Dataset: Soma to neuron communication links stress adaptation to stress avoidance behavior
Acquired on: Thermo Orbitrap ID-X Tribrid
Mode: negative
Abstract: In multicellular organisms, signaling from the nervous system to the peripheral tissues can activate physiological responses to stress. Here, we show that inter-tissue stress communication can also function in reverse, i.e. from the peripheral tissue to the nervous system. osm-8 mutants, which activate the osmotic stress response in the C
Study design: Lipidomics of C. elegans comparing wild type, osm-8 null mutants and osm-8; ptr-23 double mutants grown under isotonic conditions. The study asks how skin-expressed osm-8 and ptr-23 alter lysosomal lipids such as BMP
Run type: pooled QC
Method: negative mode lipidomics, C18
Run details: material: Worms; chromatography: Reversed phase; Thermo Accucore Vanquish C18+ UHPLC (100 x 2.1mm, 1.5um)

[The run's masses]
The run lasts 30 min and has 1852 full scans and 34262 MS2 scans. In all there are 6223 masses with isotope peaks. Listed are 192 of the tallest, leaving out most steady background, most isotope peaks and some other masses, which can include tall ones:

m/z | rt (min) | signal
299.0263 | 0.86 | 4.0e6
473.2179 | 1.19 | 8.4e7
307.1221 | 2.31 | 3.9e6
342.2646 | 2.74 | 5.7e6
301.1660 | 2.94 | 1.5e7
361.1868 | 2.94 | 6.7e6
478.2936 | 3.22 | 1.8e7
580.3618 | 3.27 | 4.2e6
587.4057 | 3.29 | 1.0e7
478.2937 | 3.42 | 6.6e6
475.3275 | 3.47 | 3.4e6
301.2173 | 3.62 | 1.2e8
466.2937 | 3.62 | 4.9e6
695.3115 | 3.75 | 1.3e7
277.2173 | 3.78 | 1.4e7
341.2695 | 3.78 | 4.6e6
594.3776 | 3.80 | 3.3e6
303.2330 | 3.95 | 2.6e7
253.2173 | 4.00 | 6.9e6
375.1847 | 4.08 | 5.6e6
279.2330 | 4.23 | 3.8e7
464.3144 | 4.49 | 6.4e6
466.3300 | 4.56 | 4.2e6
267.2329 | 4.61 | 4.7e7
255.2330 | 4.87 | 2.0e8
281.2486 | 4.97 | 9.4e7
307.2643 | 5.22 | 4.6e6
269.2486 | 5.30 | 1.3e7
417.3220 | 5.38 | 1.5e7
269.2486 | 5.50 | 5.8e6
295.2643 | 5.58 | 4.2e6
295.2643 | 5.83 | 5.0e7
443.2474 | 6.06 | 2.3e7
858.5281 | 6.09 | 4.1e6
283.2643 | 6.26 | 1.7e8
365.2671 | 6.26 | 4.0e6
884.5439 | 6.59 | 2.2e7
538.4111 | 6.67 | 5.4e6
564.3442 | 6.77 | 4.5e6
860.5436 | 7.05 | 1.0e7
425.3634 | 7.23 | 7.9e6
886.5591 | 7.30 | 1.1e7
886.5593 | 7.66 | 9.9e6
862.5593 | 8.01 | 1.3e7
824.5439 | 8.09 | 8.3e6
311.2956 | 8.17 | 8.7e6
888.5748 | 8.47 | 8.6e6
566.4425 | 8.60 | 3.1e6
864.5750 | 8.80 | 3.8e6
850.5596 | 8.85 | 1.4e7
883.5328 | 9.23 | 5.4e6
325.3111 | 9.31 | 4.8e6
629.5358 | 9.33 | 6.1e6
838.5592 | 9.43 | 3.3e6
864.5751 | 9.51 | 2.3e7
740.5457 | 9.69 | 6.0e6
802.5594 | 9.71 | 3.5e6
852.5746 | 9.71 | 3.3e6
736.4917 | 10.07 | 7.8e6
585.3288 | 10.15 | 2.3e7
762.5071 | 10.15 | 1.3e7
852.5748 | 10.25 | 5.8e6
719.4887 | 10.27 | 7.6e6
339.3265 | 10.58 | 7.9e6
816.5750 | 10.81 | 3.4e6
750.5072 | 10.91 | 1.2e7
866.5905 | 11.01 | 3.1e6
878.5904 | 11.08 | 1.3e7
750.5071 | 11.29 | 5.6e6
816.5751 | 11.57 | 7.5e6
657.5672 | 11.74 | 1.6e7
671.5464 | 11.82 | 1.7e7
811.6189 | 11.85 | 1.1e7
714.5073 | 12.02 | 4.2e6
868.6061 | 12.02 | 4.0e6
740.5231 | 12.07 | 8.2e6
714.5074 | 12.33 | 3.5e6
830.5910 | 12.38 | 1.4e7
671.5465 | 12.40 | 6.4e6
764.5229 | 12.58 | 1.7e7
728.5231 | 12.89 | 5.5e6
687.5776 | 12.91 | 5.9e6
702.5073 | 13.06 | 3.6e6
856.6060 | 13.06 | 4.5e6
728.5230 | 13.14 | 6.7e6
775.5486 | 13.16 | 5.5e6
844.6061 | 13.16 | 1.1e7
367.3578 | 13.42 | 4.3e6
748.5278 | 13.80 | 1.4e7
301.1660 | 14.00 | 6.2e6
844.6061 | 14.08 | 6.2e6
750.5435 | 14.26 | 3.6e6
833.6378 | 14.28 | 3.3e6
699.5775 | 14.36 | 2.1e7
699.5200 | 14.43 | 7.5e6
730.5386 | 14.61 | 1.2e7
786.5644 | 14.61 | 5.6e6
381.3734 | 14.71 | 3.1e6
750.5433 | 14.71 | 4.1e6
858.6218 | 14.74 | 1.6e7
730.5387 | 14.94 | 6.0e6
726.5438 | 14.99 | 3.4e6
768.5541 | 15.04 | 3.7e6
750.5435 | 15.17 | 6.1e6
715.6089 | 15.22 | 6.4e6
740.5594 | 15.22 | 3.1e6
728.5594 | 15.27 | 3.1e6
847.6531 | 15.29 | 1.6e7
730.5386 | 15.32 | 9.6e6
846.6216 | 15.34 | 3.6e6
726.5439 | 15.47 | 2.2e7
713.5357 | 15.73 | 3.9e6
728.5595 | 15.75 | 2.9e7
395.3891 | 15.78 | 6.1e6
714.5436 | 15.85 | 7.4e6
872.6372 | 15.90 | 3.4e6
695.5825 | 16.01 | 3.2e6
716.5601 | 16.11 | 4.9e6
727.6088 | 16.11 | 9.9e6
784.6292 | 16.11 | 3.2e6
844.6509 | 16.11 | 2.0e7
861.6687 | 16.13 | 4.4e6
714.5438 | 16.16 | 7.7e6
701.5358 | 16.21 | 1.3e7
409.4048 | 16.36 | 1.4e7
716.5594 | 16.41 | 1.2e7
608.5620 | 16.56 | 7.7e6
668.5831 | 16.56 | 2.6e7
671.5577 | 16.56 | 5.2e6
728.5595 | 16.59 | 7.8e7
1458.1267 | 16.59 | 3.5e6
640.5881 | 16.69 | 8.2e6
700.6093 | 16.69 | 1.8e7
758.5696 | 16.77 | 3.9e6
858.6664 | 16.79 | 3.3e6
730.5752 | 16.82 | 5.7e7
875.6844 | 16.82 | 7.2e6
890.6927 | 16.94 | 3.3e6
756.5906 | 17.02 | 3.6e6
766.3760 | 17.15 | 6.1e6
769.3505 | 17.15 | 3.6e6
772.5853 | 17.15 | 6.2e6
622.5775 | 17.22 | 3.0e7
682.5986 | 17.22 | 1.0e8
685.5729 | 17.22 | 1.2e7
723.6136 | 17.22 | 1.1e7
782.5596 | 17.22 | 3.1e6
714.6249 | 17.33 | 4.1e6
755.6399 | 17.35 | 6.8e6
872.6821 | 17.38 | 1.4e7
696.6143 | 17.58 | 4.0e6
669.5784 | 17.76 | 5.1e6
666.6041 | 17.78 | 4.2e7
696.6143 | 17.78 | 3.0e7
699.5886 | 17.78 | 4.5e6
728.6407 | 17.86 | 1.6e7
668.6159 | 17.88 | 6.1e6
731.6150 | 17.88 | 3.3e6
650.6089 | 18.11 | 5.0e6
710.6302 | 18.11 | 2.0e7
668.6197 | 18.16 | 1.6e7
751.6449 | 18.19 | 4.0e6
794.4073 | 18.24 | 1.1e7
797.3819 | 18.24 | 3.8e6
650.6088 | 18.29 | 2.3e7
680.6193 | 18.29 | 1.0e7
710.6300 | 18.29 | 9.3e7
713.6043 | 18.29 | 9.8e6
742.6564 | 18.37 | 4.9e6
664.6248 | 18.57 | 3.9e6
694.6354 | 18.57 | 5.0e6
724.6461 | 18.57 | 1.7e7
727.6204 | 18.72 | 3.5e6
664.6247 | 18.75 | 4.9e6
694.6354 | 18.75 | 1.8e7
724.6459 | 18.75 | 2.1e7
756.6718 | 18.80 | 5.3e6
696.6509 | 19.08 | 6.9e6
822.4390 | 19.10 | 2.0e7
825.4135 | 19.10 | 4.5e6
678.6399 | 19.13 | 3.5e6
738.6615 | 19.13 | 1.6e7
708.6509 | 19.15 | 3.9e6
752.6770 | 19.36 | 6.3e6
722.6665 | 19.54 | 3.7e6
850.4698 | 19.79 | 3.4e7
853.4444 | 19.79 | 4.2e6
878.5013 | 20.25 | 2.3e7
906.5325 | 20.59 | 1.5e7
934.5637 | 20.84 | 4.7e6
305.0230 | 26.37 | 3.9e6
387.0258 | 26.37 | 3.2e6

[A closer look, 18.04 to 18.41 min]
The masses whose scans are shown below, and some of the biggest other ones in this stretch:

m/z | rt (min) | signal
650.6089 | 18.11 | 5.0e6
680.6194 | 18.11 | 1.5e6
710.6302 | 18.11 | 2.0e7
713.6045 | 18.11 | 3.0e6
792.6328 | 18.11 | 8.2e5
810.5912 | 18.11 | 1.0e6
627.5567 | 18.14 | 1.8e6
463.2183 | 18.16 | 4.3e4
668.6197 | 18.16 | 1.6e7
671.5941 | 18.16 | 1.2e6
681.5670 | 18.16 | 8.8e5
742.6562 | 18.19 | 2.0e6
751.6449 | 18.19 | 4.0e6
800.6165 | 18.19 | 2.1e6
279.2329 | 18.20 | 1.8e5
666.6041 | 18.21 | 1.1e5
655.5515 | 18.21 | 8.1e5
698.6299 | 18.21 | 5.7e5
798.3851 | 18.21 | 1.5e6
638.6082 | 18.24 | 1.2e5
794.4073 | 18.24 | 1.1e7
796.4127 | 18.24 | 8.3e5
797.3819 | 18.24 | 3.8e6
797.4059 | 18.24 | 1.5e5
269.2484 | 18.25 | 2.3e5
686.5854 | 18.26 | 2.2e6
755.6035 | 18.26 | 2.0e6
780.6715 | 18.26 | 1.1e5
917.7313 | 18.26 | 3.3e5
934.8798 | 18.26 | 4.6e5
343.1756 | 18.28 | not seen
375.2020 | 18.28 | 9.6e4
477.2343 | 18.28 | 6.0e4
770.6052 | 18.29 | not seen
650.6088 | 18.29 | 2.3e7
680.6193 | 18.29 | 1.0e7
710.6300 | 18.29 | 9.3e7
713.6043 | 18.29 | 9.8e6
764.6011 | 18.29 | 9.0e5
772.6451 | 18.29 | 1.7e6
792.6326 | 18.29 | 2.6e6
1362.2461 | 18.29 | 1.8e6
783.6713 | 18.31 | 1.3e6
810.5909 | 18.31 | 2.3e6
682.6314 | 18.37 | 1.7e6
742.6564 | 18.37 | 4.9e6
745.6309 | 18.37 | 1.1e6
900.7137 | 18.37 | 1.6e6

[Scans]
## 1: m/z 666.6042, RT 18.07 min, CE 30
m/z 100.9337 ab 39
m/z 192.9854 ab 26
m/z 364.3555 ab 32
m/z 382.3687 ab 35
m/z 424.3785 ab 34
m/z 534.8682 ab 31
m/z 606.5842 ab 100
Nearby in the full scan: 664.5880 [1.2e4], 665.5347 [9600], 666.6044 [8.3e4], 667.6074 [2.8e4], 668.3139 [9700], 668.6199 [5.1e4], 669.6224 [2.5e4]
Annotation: Tentative composition C41H80NO5-.
Peaks:
- 606.5842 C39H76NO3-
- 424.3785 C26H50NO3-
- 382.3687 C24H48NO2-

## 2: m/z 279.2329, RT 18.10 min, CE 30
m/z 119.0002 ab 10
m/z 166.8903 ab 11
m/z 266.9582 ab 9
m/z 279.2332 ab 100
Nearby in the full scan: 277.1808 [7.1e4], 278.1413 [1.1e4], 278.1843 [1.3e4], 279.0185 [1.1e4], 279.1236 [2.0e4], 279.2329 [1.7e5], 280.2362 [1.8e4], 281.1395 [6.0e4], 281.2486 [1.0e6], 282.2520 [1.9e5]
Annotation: Tentative composition C18H31O2-. This ion alone may not settle the call.

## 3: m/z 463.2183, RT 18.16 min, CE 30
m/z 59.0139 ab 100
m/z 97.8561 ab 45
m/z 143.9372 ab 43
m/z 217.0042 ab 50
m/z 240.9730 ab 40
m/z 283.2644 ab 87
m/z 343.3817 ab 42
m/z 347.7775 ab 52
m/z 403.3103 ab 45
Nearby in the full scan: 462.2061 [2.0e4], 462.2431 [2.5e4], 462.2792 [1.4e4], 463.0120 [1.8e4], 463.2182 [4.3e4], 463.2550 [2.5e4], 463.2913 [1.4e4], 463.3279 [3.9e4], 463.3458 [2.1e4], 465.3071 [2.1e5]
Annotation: Tentative composition C21H35O11-. This ion alone may not settle the call. Much of the strong signal is not assigned to this ion. The spectrum may be mixed.

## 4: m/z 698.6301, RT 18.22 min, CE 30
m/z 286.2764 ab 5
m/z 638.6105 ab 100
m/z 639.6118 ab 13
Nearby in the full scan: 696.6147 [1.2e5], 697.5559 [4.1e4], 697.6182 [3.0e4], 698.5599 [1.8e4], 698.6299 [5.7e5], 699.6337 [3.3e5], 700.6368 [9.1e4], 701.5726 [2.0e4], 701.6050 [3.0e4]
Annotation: Tentatively the lipid Cer 40:0;O3 (C40H81NO4, [M+CH3COO]-).
Peaks:
- 638.6105 C40H80NO4-

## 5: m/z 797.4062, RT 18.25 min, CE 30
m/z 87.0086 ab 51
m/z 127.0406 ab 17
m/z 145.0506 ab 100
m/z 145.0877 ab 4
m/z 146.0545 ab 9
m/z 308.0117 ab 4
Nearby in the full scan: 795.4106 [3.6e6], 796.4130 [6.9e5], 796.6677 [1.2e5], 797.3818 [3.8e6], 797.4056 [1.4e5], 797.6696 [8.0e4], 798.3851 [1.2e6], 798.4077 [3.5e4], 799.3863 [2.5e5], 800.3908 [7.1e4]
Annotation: No confident formula. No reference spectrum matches. The spectrum may be mixed.

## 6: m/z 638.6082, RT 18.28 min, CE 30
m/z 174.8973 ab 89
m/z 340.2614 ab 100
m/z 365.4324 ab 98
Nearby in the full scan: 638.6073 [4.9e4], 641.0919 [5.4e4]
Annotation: Elutes with scan 4, and the two masses fit one molecule, C40H81NO4, as [M+CH3COO]- there and [M-H]- here. That would make the ion C40H80NO4-.

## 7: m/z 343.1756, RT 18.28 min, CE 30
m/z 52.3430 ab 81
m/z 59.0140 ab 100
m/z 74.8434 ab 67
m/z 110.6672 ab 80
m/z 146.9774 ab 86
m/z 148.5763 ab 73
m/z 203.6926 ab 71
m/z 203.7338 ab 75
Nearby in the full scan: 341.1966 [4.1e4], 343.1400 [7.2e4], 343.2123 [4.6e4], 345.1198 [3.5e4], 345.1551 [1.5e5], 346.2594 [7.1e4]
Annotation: The ion is C17H27O7-. This scan alone may not settle the call. Much of the strong signal is not assigned to this ion.

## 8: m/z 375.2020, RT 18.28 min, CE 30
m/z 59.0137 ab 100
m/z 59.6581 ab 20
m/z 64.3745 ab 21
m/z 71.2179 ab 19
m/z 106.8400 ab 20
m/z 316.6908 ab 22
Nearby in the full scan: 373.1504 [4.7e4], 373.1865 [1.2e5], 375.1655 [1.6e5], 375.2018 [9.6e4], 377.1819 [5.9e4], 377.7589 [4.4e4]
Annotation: The ion is C18H31O8-. This scan alone may not settle the call. Much of the strong signal is not assigned to this ion. The spectrum may be mixed.

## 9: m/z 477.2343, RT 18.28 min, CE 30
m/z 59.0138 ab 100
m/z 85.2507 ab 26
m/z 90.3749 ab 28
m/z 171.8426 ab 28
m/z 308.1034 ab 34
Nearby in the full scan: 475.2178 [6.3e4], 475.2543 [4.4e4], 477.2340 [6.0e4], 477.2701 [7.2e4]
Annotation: Tentative composition C22H37O11-. This scan alone may not settle the call. Much of the strong signal is not assigned to this ion. The spectrum may be mixed.

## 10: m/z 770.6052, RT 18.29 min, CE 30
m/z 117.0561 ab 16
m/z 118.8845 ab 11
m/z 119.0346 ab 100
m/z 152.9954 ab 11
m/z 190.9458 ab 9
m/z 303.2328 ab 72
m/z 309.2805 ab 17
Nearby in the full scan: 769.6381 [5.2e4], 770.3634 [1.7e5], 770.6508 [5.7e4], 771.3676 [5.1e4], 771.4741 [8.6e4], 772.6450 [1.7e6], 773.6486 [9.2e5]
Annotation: Likely the lipid PC O-36:2 (C44H86NO7P, [M-H]-). This scan alone may not settle the call.
Peaks:
- 309.2805 C20H37O2-
- 303.2328 C20H31O2-
- 152.9954 C3H6O5P-
- 119.0346 C4H7O4-
- 117.0561 C5H9O3-

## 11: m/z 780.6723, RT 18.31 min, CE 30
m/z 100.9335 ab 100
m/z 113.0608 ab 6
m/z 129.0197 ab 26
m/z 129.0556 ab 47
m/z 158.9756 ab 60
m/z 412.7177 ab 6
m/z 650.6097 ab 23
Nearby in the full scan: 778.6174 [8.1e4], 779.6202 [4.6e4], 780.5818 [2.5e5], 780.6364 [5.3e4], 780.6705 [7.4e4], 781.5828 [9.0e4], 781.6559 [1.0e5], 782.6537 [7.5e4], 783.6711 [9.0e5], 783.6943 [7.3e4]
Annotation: Tentative composition C47H90NO7-. This ion alone may not settle the call. Much of the strong signal is not assigned to this ion. The spectrum may be mixed.

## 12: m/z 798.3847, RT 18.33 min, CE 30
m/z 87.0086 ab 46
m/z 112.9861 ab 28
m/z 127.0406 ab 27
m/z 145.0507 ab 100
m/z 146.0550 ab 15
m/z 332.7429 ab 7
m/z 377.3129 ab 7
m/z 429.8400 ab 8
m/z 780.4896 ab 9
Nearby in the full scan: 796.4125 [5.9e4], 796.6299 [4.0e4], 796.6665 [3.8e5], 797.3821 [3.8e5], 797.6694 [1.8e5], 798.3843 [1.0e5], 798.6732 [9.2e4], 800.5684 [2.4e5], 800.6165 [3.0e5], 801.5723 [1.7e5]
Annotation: No confident formula. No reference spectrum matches. The spectrum may be mixed.

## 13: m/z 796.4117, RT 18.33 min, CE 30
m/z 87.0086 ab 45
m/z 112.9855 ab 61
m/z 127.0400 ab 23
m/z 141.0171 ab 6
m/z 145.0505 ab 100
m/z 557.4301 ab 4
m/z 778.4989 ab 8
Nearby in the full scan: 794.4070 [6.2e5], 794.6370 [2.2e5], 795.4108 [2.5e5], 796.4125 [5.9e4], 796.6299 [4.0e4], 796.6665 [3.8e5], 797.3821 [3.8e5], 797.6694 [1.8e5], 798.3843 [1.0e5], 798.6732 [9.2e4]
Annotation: No confident formula. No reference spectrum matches. The spectrum may be mixed.

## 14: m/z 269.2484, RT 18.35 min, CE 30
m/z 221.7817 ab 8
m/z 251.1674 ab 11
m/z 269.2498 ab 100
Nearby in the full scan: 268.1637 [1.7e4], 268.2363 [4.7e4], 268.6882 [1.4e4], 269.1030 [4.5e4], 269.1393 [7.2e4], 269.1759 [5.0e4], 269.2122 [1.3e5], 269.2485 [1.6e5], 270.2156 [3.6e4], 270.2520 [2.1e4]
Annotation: The ion is C17H33O2-. This scan alone may not settle the call. The spectrum may be mixed.

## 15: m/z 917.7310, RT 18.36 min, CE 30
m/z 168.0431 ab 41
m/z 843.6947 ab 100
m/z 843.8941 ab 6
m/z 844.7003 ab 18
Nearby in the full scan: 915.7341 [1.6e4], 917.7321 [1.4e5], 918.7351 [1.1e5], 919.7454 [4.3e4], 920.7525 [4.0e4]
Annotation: Tentatively the lipid SM 44:1;O3 (C49H99N2O7P, [M+CH3COO]-).
Peaks:
- 843.6947 C48H96N2O7P-
- 168.0431 C4H11NO4P-

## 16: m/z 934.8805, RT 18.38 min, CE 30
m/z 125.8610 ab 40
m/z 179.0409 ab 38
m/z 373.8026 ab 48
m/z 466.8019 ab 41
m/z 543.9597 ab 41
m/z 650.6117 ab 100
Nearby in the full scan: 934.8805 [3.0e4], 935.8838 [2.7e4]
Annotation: Tentative composition C59H116NO6-. Much of the strong signal is not assigned to this ion.

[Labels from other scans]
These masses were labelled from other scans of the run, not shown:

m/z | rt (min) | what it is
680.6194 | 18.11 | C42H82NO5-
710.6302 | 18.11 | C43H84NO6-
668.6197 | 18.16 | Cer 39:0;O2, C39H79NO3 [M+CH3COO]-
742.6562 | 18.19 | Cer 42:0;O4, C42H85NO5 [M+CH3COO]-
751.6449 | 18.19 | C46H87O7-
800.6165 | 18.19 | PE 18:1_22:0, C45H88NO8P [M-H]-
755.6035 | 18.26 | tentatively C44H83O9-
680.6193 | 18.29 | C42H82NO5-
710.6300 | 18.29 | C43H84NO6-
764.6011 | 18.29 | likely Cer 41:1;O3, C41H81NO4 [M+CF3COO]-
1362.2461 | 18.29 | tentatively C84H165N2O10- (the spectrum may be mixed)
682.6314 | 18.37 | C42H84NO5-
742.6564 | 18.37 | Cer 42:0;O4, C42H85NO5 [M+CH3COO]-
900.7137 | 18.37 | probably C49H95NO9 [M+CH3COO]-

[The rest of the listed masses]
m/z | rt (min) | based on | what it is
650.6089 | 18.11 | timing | probably [M-H]- of the molecule that gives 710.6302 (C41H81NO4)
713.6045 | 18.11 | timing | probably [M+NO3]- of the molecule that gives 710.6302 (C41H81NO4)
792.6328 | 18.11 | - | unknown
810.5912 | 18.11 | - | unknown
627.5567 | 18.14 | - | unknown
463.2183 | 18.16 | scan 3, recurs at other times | tentatively C21H35O11- (the spectrum may be mixed) (perhaps background, or a peak's tail)
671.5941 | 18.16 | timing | probably [M+NO3]- of the molecule that gives 668.6197 (Cer 39:0;O2)
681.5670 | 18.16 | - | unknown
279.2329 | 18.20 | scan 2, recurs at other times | tentatively C18H31O2- (perhaps background, or a peak's tail)
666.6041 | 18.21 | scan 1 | tentatively C41H80NO5-
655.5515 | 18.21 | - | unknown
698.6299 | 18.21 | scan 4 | tentatively Cer 40:0;O3, C40H81NO4 [M+CH3COO]-
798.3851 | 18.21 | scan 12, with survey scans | probably an isotope peak of 797.3819
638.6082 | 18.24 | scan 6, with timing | probably [M-H]- of the molecule that gives 698.6299 (tentatively Cer 40:0;O3)
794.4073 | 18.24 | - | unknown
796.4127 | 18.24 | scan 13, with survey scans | probably an isotope peak of 794.4073
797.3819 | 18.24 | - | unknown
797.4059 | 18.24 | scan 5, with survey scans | probably an isotope peak of 794.4073
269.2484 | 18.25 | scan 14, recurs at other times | probably C17H33O2- (the spectrum may be mixed) (perhaps background, or a peak's tail)
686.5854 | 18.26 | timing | probably [M+Cl]- of the molecule that gives 764.6011 (likely Cer 41:1;O3)
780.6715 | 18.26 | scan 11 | tentatively C47H90NO7- (the spectrum may be mixed)
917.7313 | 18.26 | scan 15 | tentatively SM 44:1;O3, C49H99N2O7P [M+CH3COO]-
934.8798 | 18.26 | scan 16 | tentatively C59H116NO6- (the spectrum may be mixed)
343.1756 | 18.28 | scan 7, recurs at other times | probably C17H27O7- (the spectrum may be mixed) (not in the survey scan, so doubtful) (perhaps background, or a peak's tail)
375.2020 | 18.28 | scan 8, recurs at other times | probably C18H31O8- (the spectrum may be mixed) (perhaps background, or a peak's tail)
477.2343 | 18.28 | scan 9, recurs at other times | tentatively C22H37O11- (the spectrum may be mixed) (perhaps background, or a peak's tail)
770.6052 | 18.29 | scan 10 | likely PC O-36:2, C44H86NO7P [M-H]- (not in the survey scan, so doubtful)
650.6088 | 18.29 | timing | probably [M-H]- of the molecule that gives 764.6011 (likely Cer 41:1;O3)
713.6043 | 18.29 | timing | probably [M+NO3]- of the molecule that gives 764.6011 (likely Cer 41:1;O3)
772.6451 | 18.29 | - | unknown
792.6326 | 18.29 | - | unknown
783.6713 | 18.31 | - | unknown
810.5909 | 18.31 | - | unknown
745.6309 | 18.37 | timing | probably [M+NO3]- of the molecule that gives 742.6564 (Cer 42:0;O4)

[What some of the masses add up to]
- At 18.11 min, 3 masses probably come from one molecule, C41H81NO4: 710.6302 [M+CH3COO]-, 650.6089 [M-H]- and 713.6045 [M+NO3]-.
- At 18.16 min, 2 masses probably come from one molecule, Cer 39:0;O2 (C39H79NO3): 668.6197 [M+CH3COO]- and 671.5941 [M+NO3]-.
- At 18.21 min, 2 masses probably come from one molecule, tentatively Cer 40:0;O3 (C40H81NO4): 698.6299 [M+CH3COO]- and 638.6082 [M-H]-.
- At 18.29 min, 4 masses probably come from one molecule, likely Cer 41:1;O3 (C41H81NO4): 764.6011 [M+CF3COO]-, 650.6088 [M-H]-, 686.5854 [M+Cl]- and 713.6043 [M+NO3]-.
- At 18.37 min, 2 masses probably come from one molecule, Cer 42:0;O4 (C42H85NO5): 742.6564 [M+CH3COO]- and 745.6309 [M+NO3]-.